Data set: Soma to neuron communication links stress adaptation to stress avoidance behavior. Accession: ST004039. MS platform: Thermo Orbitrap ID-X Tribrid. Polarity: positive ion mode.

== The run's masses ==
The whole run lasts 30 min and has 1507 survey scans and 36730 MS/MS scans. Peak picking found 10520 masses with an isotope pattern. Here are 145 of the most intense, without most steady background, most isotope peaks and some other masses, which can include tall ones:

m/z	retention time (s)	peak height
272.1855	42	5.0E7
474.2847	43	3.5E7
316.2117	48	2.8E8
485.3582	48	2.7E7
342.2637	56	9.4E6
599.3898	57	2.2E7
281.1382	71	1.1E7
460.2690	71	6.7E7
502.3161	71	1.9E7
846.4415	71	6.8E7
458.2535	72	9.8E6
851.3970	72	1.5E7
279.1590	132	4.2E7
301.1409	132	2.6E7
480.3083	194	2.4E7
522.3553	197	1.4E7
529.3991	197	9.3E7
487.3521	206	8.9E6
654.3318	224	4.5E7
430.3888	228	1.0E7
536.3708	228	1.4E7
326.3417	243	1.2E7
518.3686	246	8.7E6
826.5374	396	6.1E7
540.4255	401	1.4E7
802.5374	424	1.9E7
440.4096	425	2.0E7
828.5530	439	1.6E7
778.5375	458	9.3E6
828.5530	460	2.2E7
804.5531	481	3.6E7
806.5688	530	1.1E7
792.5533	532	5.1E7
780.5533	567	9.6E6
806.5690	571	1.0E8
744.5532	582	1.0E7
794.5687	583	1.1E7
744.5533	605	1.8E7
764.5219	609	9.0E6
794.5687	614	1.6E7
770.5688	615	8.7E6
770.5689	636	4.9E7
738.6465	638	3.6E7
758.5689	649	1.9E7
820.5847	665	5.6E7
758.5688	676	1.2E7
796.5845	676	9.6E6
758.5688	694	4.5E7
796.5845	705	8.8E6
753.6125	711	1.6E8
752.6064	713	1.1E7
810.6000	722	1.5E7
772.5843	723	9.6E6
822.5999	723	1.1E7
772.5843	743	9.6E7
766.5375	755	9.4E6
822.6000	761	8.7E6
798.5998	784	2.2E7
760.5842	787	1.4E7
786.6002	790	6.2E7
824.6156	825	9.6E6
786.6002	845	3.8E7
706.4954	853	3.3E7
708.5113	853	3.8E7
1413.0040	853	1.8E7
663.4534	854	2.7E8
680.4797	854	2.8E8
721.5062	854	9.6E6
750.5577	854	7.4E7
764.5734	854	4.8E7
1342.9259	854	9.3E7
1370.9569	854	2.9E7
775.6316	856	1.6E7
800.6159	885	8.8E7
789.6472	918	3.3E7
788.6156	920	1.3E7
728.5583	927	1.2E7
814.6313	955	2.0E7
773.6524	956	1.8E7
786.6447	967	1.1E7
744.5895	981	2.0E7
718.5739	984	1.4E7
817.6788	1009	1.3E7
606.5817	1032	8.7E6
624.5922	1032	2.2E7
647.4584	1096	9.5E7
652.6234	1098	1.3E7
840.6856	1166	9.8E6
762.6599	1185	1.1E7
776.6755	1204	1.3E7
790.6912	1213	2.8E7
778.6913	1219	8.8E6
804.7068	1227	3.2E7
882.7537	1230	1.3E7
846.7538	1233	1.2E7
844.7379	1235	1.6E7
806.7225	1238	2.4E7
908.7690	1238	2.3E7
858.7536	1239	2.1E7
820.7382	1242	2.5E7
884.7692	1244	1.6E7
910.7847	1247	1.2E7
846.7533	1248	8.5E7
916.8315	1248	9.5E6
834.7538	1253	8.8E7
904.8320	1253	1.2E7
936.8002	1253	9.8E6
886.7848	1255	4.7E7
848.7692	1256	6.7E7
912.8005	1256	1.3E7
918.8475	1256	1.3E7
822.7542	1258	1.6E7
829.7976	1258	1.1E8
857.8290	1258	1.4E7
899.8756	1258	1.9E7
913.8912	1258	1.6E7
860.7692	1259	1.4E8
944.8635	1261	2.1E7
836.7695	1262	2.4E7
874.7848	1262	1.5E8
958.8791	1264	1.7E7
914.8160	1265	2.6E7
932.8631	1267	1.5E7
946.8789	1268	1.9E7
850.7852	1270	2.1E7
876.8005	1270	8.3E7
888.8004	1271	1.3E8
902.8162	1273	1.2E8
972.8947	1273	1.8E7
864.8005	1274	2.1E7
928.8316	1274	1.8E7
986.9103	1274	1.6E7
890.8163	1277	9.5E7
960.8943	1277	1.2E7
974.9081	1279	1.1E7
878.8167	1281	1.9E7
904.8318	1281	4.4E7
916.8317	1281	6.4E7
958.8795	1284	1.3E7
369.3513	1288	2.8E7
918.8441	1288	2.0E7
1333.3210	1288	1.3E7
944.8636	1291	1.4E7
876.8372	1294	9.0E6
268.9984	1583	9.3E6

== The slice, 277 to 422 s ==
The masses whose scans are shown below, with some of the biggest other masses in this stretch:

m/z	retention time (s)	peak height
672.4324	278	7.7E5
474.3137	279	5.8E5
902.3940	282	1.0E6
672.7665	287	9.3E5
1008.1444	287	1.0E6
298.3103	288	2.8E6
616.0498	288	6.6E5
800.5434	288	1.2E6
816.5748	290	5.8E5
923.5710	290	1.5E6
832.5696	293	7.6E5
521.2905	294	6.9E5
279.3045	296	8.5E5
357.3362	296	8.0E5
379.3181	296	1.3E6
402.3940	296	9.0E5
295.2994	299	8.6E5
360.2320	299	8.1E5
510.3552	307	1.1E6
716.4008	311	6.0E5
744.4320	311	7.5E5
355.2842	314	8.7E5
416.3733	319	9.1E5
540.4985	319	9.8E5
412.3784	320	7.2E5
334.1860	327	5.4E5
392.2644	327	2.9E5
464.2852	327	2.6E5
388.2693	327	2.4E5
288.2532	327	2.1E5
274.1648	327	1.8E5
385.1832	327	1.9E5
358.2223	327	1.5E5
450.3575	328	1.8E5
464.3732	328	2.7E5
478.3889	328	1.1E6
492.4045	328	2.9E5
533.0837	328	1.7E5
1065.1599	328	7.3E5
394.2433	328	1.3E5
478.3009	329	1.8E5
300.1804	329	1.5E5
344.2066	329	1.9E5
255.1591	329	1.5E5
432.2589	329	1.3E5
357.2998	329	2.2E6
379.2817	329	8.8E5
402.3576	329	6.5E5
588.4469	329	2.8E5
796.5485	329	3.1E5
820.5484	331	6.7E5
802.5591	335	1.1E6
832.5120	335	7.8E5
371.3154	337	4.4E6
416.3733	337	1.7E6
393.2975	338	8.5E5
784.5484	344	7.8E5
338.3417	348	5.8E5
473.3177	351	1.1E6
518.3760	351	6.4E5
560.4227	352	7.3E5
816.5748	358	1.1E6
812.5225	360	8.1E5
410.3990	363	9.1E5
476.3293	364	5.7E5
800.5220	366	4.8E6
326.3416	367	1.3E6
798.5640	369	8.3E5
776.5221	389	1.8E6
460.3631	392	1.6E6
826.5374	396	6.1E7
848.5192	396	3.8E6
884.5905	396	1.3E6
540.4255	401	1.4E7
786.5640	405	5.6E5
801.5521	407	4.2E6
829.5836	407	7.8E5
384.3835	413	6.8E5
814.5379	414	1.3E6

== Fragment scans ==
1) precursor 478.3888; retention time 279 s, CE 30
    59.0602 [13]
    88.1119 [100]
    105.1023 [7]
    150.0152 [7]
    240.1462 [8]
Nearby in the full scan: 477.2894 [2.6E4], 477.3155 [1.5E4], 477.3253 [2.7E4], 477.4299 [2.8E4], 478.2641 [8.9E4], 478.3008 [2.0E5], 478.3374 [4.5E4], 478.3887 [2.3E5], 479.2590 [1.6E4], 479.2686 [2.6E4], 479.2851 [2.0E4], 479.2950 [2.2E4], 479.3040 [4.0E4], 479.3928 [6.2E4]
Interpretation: Ion formula C29H52NO4+; adduct and structure open. (p = 0.90). Likely class: Steroids and steroid derivatives.
Peaks: 88.1119 C5H14N+

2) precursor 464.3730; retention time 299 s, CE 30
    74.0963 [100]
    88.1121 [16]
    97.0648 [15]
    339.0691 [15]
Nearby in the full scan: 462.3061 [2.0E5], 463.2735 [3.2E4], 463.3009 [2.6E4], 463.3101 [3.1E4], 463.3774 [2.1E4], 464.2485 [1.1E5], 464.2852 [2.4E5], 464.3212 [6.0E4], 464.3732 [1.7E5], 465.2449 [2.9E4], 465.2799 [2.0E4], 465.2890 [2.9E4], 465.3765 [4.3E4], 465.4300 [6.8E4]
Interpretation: Tentative composition C28H50NO4+. (p = 0.89) The spectrum may be mixed.
Peaks: 97.0648 C6H9O+ | 88.1121 C5H14N+ | 74.0963 C4H12N+

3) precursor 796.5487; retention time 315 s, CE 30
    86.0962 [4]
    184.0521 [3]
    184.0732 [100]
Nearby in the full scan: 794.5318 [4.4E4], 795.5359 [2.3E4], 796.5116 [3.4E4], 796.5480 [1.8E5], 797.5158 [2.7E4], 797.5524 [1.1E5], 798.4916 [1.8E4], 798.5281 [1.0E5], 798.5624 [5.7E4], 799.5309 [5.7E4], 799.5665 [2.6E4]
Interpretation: Probably PC 36:5;O, C44H78NO9P, as [M+H]+. (p = 0.72).
Peaks: 184.0732 C5H15NO4P+

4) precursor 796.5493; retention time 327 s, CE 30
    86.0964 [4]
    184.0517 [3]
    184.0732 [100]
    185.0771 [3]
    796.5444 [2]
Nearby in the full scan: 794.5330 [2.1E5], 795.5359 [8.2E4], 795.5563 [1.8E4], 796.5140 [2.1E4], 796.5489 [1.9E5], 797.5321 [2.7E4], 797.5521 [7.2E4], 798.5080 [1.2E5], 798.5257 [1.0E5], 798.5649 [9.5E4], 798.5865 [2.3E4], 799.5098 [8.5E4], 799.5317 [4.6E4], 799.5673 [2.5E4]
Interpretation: C44H79NO9P+; most likely C44H78NO9P as [M+H]+. No structure assigned. (p = 0.96). Likely class: Glycerophospholipids.
Peaks: 796.5444 C44H79NO9P+ (precursor) | 184.0732 C5H15NO4P+ | 86.0964 C5H12N+

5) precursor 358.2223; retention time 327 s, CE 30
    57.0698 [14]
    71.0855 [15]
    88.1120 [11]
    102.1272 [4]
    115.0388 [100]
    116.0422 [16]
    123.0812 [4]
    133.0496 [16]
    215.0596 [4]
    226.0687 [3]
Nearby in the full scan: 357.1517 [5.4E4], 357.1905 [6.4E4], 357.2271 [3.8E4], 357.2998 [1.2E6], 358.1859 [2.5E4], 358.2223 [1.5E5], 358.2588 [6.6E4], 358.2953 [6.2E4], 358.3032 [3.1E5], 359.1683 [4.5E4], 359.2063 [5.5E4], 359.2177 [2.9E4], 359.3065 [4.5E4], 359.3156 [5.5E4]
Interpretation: Tentative composition C18H32NO6+. Another ion of the same compound would help confirm this. (p = 0.80) The spectrum may be mixed.
Peaks: 133.0496 C5H9O4+ | 123.0812 C8H11O+ | 115.0388 C5H7O3+ | 88.1120 C5H14N+ | 71.0855 C5H11+ | 57.0698 C4H9+

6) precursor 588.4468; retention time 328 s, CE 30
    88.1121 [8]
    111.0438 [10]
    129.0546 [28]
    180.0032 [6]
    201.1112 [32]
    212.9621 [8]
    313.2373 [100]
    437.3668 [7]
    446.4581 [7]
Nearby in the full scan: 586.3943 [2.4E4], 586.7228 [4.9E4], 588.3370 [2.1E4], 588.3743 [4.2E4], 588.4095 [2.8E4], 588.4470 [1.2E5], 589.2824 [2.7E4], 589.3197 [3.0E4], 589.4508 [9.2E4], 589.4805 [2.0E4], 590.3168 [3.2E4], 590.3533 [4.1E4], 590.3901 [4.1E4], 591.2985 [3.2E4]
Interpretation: By mass alone: 129.0546 C6H9O3+, 111.0438 C6H7O2+, 88.1121 C5H14N+. Formula: undetermined. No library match.

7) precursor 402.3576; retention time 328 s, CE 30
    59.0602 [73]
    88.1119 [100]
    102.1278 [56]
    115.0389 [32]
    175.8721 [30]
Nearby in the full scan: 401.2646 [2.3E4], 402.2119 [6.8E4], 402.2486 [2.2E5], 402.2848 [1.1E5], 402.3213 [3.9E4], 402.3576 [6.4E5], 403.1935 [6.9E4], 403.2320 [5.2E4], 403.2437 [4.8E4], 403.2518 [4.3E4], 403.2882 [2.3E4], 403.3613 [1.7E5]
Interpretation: Tentative composition C23H48NO4+. (p = 0.60).
Peaks: 115.0389 C5H7O3+

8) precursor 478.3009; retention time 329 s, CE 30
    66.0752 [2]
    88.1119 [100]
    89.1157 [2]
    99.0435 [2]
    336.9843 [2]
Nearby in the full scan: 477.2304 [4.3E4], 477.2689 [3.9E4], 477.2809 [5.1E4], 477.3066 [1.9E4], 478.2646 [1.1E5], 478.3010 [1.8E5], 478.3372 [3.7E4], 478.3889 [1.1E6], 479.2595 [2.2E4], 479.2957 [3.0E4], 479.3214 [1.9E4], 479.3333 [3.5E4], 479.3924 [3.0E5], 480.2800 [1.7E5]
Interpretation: By mass alone: 88.1119 C5H14N+. Tentative formulas, best first: C23H44NO9+, score 0.65. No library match. The spectrum may be mixed.

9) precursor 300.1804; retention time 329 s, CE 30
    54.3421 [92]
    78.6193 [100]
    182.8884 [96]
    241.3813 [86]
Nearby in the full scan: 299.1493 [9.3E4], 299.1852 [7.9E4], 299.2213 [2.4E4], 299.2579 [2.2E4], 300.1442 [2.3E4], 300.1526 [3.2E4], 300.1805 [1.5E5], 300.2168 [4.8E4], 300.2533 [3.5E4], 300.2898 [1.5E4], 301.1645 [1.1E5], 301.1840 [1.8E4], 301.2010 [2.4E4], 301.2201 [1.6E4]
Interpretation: Ion formula C15H26NO5+; adduct and structure open. This scan alone may not settle the call. Much of the strong signal is not assigned to this ion. The spectrum may be mixed.

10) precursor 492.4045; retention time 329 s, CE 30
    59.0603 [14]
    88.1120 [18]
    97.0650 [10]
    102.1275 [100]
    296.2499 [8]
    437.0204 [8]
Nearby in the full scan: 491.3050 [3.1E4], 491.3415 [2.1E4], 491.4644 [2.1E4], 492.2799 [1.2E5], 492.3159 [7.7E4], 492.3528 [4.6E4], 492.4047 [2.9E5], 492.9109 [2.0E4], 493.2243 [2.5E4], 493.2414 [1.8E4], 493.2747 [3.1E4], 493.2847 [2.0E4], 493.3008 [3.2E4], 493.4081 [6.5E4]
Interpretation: Tentative composition C30H54NO4+. (p = 0.65).
Peaks: 102.1275 C6H16N+ | 97.0650 C6H9O+ | 88.1120 C5H14N+

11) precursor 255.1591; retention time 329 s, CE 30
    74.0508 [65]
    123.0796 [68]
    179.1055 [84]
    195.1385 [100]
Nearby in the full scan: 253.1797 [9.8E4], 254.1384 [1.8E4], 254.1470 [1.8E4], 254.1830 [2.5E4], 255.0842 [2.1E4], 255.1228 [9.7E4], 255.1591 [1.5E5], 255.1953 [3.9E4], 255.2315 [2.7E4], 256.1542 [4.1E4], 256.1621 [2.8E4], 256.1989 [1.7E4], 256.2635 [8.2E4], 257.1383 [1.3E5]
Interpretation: Tentative composition C14H23O4+. (p = 0.58) The spectrum may be mixed.
Peaks: 195.1385 C12H19O2+ (loss of C2H4O2) | 179.1055 C11H15O2+ (loss of C3H8O2) | 123.0796 C8H11O+
Structure candidates for C14H22O4 [M+H]+, most likely first: methyl 2,3,5-triethyl-4,6-dioxocyclohexane-1-carboxylate, CCC1C(=O)C(CC)C(CC)C(C(=O)OC)C1=O 0.09 | CCC1C(OC)=CC(CC)(C(=O)OC)C=C1OC 0.06 | 1-(1,4-dioxaspiro[4.5]decan-8-yl)hexane-1,5-dione, CC(=O)CCCC(=O)C1CCC2(CC1)OCCO2 0.04 | other 0.81

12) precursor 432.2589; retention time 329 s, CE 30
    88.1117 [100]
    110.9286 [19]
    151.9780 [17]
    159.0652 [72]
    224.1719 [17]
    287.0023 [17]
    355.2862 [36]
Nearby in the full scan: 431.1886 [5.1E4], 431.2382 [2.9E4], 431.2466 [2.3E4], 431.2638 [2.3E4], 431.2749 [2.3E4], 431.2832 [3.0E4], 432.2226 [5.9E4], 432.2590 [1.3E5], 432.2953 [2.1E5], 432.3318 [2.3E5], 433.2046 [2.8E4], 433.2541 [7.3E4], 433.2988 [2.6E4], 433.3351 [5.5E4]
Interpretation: By mass alone: 159.0652 C7H11O4+, 88.1117 C5H14N+. Formula: undetermined. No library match. The spectrum may be mixed.

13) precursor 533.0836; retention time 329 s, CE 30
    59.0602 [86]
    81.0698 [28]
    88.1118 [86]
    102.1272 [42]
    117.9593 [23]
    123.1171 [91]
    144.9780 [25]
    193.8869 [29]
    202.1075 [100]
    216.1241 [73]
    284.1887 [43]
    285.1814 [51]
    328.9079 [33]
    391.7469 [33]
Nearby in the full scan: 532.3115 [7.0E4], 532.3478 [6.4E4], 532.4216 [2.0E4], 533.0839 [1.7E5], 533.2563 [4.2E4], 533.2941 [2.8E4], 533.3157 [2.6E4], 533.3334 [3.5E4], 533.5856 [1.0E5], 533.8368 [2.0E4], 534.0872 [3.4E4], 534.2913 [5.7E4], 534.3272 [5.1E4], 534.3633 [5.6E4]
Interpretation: By mass alone: 123.1171 C9H15+, 102.1272 C6H16N+, 88.1118 C5H14N+, 81.0698 C6H9+, 59.0602 C2H7N2+. Formula: undetermined. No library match. The spectrum may be mixed.

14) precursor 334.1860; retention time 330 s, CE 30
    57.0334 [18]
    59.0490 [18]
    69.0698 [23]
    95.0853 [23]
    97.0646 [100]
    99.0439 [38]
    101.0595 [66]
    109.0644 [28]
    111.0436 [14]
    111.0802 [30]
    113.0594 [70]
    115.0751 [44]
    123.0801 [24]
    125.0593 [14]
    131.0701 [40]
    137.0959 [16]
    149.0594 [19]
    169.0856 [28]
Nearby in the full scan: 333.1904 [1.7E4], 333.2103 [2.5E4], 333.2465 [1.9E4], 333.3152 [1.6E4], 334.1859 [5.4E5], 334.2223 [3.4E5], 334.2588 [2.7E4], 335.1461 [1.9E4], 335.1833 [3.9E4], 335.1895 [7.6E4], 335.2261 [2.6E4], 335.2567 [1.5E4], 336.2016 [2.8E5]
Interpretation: Ion formula C15H28NO7+; adduct and structure open. (p = 0.98).
Peaks: 169.0856 C9H13O3+ | 149.0594 C9H9O2+ | 137.0959 C9H13O+ | 131.0701 C6H11O3+ | 125.0593 C7H9O2+ | 123.0801 C8H11O+ | 115.0751 C6H11O2+ | 113.0594 C6H9O2+ | 111.0802 C7H11O+ | 111.0436 C6H7O2+ | 109.0644 C7H9O+ | 101.0595 C5H9O2+ | 99.0439 C5H7O2+ | 97.0646 C6H9O+ | 95.0853 C7H11+ | 69.0698 C5H9+ | 59.0490 C3H7O+ | 57.0334 C3H5O+

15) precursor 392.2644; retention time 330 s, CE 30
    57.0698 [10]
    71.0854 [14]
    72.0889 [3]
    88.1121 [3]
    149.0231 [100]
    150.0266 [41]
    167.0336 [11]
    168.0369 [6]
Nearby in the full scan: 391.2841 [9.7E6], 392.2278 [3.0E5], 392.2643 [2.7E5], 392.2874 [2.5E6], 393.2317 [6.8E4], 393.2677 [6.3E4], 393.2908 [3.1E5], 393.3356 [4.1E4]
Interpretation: Tentative composition C19H38NO7+. Another ion of the same compound would help confirm this. (p = 0.61) The spectrum may be mixed.
Peaks: 167.0336 C8H7O4+ | 149.0231 C8H5O3+ | 71.0854 C5H11+ | 57.0698 C4H9+

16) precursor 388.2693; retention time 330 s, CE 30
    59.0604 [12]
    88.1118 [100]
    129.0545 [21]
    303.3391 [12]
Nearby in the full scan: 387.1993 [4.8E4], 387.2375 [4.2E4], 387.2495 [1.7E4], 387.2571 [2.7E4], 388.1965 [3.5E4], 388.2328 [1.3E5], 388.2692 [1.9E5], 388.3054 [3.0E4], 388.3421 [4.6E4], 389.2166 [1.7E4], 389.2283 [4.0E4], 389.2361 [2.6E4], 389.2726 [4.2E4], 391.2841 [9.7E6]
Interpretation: Tentative composition C20H38NO6+. This scan alone may not settle the call. (p = 0.80) The spectrum may be mixed.
Peaks: 129.0545 C6H9O3+

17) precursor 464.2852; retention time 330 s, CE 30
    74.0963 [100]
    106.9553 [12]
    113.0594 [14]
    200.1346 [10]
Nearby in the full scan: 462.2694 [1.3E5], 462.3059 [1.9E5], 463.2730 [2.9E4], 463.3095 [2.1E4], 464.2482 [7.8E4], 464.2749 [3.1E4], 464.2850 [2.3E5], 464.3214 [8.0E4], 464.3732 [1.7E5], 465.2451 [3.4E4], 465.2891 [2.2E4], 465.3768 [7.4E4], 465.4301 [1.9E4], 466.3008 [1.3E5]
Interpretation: Tentative composition C22H42NO9+. Another ion of the same compound would help confirm this. (p = 0.60) The spectrum may be mixed.
Peaks: 113.0594 C6H9O2+ | 74.0963 C4H12N+

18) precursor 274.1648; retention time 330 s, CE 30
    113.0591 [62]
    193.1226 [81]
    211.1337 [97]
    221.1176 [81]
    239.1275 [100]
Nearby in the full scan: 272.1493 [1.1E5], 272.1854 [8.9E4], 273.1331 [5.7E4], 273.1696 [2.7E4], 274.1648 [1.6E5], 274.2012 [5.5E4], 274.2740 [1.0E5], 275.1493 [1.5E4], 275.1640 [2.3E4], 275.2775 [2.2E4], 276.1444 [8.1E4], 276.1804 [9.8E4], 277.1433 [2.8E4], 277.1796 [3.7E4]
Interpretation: C13H24NO5+; most likely C13H20O5 as [M+NH4]+. No structure assigned. (p = 0.99).
Peaks: 239.1275 C13H19O4+ (loss of H2O + NH3) | 221.1176 C13H17O3+ (loss of 2 H2O + NH3) | 193.1226 C12H17O2+ | 113.0591 C6H9O2+

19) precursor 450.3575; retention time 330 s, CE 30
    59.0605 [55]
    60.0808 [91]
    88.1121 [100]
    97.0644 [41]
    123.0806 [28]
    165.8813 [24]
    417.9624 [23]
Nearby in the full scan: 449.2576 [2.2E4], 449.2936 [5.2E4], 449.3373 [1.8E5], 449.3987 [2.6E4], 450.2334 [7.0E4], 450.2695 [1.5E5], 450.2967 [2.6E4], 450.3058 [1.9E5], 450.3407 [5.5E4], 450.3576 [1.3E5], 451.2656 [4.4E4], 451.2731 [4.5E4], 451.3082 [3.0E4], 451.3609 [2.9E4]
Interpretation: By mass alone: 123.0806 C8H11O+, 97.0644 C6H9O+, 88.1121 C5H14N+, 60.0808 C3H10N+, 59.0605 C2H7N2+. Formula: undetermined. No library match. The spectrum may be mixed.

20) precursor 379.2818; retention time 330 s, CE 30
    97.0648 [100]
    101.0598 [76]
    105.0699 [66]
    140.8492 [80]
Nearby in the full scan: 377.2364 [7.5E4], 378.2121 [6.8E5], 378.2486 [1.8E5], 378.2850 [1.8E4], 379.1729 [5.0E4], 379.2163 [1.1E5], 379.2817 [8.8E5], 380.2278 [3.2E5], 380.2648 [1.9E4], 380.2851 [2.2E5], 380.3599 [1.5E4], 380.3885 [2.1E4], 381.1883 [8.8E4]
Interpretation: C21H40NaO4+; most likely C21H40O4 as [M+Na]+. No structure assigned. (p = 0.92). Likely class: Fatty Acyls. Another ion of the same compound would help confirm this.
Peaks: 105.0699 C8H9+ | 101.0598 C5H9O2+ | 97.0648 C6H9O+

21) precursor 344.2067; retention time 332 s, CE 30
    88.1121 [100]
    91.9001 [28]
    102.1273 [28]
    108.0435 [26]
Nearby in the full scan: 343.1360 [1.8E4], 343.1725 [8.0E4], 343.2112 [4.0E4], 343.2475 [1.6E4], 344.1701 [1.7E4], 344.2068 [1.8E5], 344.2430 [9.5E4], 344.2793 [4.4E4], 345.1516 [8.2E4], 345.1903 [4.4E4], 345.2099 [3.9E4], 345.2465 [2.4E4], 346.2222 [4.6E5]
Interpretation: Tentative composition C17H30NO6+. (p = 0.54).
Peaks: 108.0435 C6H6NO+ | 102.1273 C6H16N+ | 88.1121 C5H14N+

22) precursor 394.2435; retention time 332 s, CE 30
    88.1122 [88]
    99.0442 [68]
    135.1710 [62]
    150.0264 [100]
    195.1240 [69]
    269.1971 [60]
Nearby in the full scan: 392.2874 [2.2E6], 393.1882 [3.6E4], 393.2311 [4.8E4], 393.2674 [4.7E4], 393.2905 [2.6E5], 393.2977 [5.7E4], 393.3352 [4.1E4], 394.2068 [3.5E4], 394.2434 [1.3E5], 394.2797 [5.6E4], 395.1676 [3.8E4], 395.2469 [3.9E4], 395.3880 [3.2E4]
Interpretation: Tentative composition C18H36NO8+. Another ion of the same compound would help confirm this. The spectrum may be mixed.

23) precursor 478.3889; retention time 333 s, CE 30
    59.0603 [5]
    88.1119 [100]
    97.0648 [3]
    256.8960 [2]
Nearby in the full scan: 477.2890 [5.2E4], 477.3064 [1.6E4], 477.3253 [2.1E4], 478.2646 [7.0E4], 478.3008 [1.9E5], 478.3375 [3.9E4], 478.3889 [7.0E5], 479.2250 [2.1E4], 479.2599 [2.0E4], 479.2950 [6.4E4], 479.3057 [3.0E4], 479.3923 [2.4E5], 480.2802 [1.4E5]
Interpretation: Tentative composition C29H52NO4+. (p = 0.76).
Peaks: 88.1119 C5H14N+

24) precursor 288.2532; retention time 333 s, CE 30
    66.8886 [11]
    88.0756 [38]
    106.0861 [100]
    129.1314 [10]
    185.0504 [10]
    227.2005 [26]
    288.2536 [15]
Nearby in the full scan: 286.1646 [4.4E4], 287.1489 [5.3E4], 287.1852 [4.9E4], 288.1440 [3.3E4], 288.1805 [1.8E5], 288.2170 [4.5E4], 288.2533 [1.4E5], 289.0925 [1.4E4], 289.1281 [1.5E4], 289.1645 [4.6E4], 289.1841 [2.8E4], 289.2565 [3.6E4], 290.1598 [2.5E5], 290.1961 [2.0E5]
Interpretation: [M+H]+ of C16H33NO3: Lauryl diethanolamide, CCCCCCCCCCCC(=O)N(CCO)CCO, or an isomer much like it. (p = 0.98). Likely class: Fatty Acyls.
Peaks: 288.2536 C16H34NO3+ (precursor) | 227.2005 C14H27O2+ (loss of C2H7NO) | 106.0861 C4H12NO2+ | 88.0756 C4H10NO+
Structure candidates for C16H33NO3 [M+H]+, most likely first: Lauryl diethanolamide, CCCCCCCCCCCC(=O)N(CCO)CCO 0.16 | other 0.84

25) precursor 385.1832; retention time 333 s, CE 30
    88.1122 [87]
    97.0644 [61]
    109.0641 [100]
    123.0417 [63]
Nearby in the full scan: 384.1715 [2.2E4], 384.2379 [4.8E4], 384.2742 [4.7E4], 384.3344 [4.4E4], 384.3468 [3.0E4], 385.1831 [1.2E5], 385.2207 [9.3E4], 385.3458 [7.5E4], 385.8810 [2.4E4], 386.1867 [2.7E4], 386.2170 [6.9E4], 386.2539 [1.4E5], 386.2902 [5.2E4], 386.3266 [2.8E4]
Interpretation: Tentative composition C17H30NaO8+. Another ion of the same compound would help confirm this. (p = 0.75) The spectrum may be mixed.
Peaks: 123.0417 C5H8NaO2+ | 109.0641 C7H9O+ | 97.0644 C6H9O+

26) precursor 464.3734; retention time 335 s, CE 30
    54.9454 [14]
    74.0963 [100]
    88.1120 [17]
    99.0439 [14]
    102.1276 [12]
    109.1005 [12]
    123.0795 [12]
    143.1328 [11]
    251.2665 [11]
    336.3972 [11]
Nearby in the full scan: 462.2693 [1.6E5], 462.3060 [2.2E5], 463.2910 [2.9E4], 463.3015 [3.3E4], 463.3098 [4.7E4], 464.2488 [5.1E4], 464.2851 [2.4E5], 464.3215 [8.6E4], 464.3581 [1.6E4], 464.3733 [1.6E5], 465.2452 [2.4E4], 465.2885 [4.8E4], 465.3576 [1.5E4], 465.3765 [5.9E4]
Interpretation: Ion formula C28H50NO4+; adduct and structure open. (p = 0.98).
Peaks: 123.0795 C8H11O+ | 109.1005 C8H13+ | 102.1276 C6H16N+ | 99.0439 C5H7O2+ | 88.1120 C5H14N+ | 74.0963 C4H12N+

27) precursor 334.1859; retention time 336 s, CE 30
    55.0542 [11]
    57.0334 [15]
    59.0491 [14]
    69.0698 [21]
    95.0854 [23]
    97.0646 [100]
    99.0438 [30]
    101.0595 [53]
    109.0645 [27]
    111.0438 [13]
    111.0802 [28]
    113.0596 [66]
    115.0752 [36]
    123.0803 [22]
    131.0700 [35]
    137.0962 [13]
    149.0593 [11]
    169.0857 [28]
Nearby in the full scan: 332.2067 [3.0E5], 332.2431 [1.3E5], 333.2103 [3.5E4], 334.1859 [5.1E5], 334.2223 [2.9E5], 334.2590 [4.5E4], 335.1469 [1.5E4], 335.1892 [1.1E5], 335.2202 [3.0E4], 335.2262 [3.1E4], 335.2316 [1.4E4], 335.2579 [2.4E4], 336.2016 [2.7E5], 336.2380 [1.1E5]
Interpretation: Ion formula C15H28NO7+; adduct and structure open. (p = 0.98).
Peaks: 169.0857 C9H13O3+ | 149.0593 C9H9O2+ | 137.0962 C9H13O+ | 131.0700 C6H11O3+ | 123.0803 C8H11O+ | 115.0752 C6H11O2+ | 113.0596 C6H9O2+ | 111.0802 C7H11O+ | 111.0438 C6H7O2+ | 109.0645 C7H9O+ | 101.0595 C5H9O2+ | 99.0438 C5H7O2+ | 97.0646 C6H9O+ | 95.0854 C7H11+ | 69.0698 C5H9+ | 59.0491 C3H7O+ | 57.0334 C3H5O+ | 55.0542 C4H7+

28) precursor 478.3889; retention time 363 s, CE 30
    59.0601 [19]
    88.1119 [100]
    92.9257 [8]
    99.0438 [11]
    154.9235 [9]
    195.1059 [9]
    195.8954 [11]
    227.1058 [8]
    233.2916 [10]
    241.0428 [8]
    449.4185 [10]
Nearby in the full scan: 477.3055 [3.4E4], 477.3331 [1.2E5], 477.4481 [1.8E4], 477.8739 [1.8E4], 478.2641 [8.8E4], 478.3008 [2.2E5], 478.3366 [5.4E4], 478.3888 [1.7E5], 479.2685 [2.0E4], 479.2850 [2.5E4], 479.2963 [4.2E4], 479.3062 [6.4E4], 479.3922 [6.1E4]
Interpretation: Ion formula C29H52NO4+; adduct and structure open. This scan alone may not settle the call. (p = 0.91) The spectrum may be mixed.
Peaks: 227.1058 C15H15O2+ | 99.0438 C5H7O2+ | 88.1119 C5H14N+

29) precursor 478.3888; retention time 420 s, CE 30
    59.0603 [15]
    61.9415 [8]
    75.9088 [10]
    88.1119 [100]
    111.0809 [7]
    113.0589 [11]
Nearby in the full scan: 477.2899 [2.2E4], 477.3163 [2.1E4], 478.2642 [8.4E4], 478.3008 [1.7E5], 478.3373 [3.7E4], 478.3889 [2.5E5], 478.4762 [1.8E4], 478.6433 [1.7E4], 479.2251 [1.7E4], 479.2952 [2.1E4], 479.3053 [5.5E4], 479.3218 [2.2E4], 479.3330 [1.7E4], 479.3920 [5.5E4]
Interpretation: Ion formula C29H52NO4+; adduct and structure open. (p = 0.90) Likely class: Steroids and steroid derivatives. This scan alone may not settle the call. The spectrum may be mixed.
Peaks: 113.0589 C6H9O2+ | 111.0809 C7H11O+ | 88.1119 C5H14N+

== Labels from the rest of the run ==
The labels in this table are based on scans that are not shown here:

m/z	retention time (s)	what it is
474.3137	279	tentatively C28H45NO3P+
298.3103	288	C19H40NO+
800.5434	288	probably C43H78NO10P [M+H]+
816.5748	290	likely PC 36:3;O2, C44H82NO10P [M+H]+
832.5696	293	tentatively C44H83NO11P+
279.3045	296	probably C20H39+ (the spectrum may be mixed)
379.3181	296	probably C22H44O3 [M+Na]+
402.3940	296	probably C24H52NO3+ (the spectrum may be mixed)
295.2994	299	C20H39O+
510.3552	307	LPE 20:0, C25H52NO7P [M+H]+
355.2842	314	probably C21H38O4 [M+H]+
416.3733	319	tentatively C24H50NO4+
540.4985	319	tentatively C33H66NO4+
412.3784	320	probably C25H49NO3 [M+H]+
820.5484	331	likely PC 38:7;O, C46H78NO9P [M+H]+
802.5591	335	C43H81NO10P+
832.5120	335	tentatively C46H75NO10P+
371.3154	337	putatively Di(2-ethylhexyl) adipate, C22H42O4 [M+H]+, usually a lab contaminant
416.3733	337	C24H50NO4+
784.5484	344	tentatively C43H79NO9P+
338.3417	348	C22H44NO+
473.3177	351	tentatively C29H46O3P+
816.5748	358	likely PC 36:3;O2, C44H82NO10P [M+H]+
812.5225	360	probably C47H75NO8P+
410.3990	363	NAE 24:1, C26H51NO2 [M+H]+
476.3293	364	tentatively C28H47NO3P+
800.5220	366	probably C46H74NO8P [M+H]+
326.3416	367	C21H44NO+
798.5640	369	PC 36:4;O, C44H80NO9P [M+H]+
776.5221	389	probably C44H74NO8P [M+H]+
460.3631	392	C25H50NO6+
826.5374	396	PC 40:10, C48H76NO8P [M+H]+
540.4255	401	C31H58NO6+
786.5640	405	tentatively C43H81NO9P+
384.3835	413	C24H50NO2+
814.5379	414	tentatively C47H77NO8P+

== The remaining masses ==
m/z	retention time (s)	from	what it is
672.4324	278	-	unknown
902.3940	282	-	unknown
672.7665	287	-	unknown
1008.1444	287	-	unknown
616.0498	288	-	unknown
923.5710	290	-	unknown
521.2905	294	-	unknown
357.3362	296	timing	probably [M+H]+ of the molecule that gives 379.3181 (C22H44O3)
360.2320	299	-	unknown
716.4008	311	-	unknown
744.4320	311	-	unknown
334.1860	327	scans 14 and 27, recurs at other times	C15H28NO7+ (perhaps background, or a peak's tail)
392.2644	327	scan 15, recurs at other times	tentatively C19H38NO7+ (the spectrum may be mixed) (perhaps background, or a peak's tail)
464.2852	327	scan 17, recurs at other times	tentatively C22H42NO9+ (the spectrum may be mixed) (perhaps background, or a peak's tail)
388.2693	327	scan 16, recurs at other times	tentatively C20H38NO6+ (the spectrum may be mixed) (perhaps background, or a peak's tail)
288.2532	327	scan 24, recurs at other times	Lauryl diethanolamide or an isomer, C16H33NO3 [M+H]+, usually a lab contaminant (perhaps background, or a peak's tail)
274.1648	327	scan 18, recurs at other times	probably C13H20O5 [M+NH4]+ (perhaps background, or a peak's tail)
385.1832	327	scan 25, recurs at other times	tentatively C17H30NaO8+ (the spectrum may be mixed) (perhaps background, or a peak's tail)
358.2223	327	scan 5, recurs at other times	tentatively C18H32NO6+ (the spectrum may be mixed) (perhaps background, or a peak's tail)
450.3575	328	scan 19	unknown
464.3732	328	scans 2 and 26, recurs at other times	tentatively C28H50NO4+ (the spectrum may be mixed) (perhaps background, or a peak's tail)
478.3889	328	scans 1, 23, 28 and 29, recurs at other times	C29H52NO4+ (perhaps background, or a peak's tail)
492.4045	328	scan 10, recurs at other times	tentatively C30H54NO4+ (perhaps background, or a peak's tail)
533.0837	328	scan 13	unknown
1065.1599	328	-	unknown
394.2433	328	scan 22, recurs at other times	tentatively C18H36NO8+ (the spectrum may be mixed) (perhaps background, or a peak's tail)
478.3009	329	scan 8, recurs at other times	unknown (perhaps background, or a peak's tail)
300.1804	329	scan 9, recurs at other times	probably C15H26NO5+ (the spectrum may be mixed) (perhaps background, or a peak's tail)
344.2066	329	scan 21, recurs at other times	tentatively C17H30NO6+ (perhaps background, or a peak's tail)
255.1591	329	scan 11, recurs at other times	tentatively C14H23O4+ (the spectrum may be mixed) (perhaps background, or a peak's tail)
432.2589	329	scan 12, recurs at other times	unknown (perhaps background, or a peak's tail)
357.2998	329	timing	probably [M+H]+ of the molecule that gives 379.2817 (C21H40O4)
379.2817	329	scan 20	probably C21H40O4 [M+Na]+
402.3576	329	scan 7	tentatively C23H48NO4+
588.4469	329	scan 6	unknown
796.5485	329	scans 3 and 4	likely PC 36:5;O, C44H78NO9P [M+H]+
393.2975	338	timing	probably [M+Na]+ of the molecule that gives 371.3154 (putatively Di(2-ethylhexyl) adipate), usually a lab contaminant
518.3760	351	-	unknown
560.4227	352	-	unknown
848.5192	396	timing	probably [M+Na]+ of the molecule that gives 826.5374 (PC 40:10)
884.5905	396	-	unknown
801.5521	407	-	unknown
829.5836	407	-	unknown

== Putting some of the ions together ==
- At 296 s, 2 masses probably come from one molecule, C22H44O3: 379.3181 [M+Na]+ and 357.3362 [M+H]+.
- At 329 s, 2 masses probably come from one molecule, C21H40O4: 379.2817 [M+Na]+ and 357.2998 [M+H]+.
- At 337 s, 2 masses probably come from one molecule, putatively Di(2-ethylhexyl) adipate (C22H42O4), usually a lab contaminant: 371.3154 [M+H]+ and 393.2975 [M+Na]+.
- At 396 s, 2 masses probably come from one molecule, PC 40:10 (C48H76NO8P): 826.5374 [M+H]+ and 848.5192 [M+Na]+.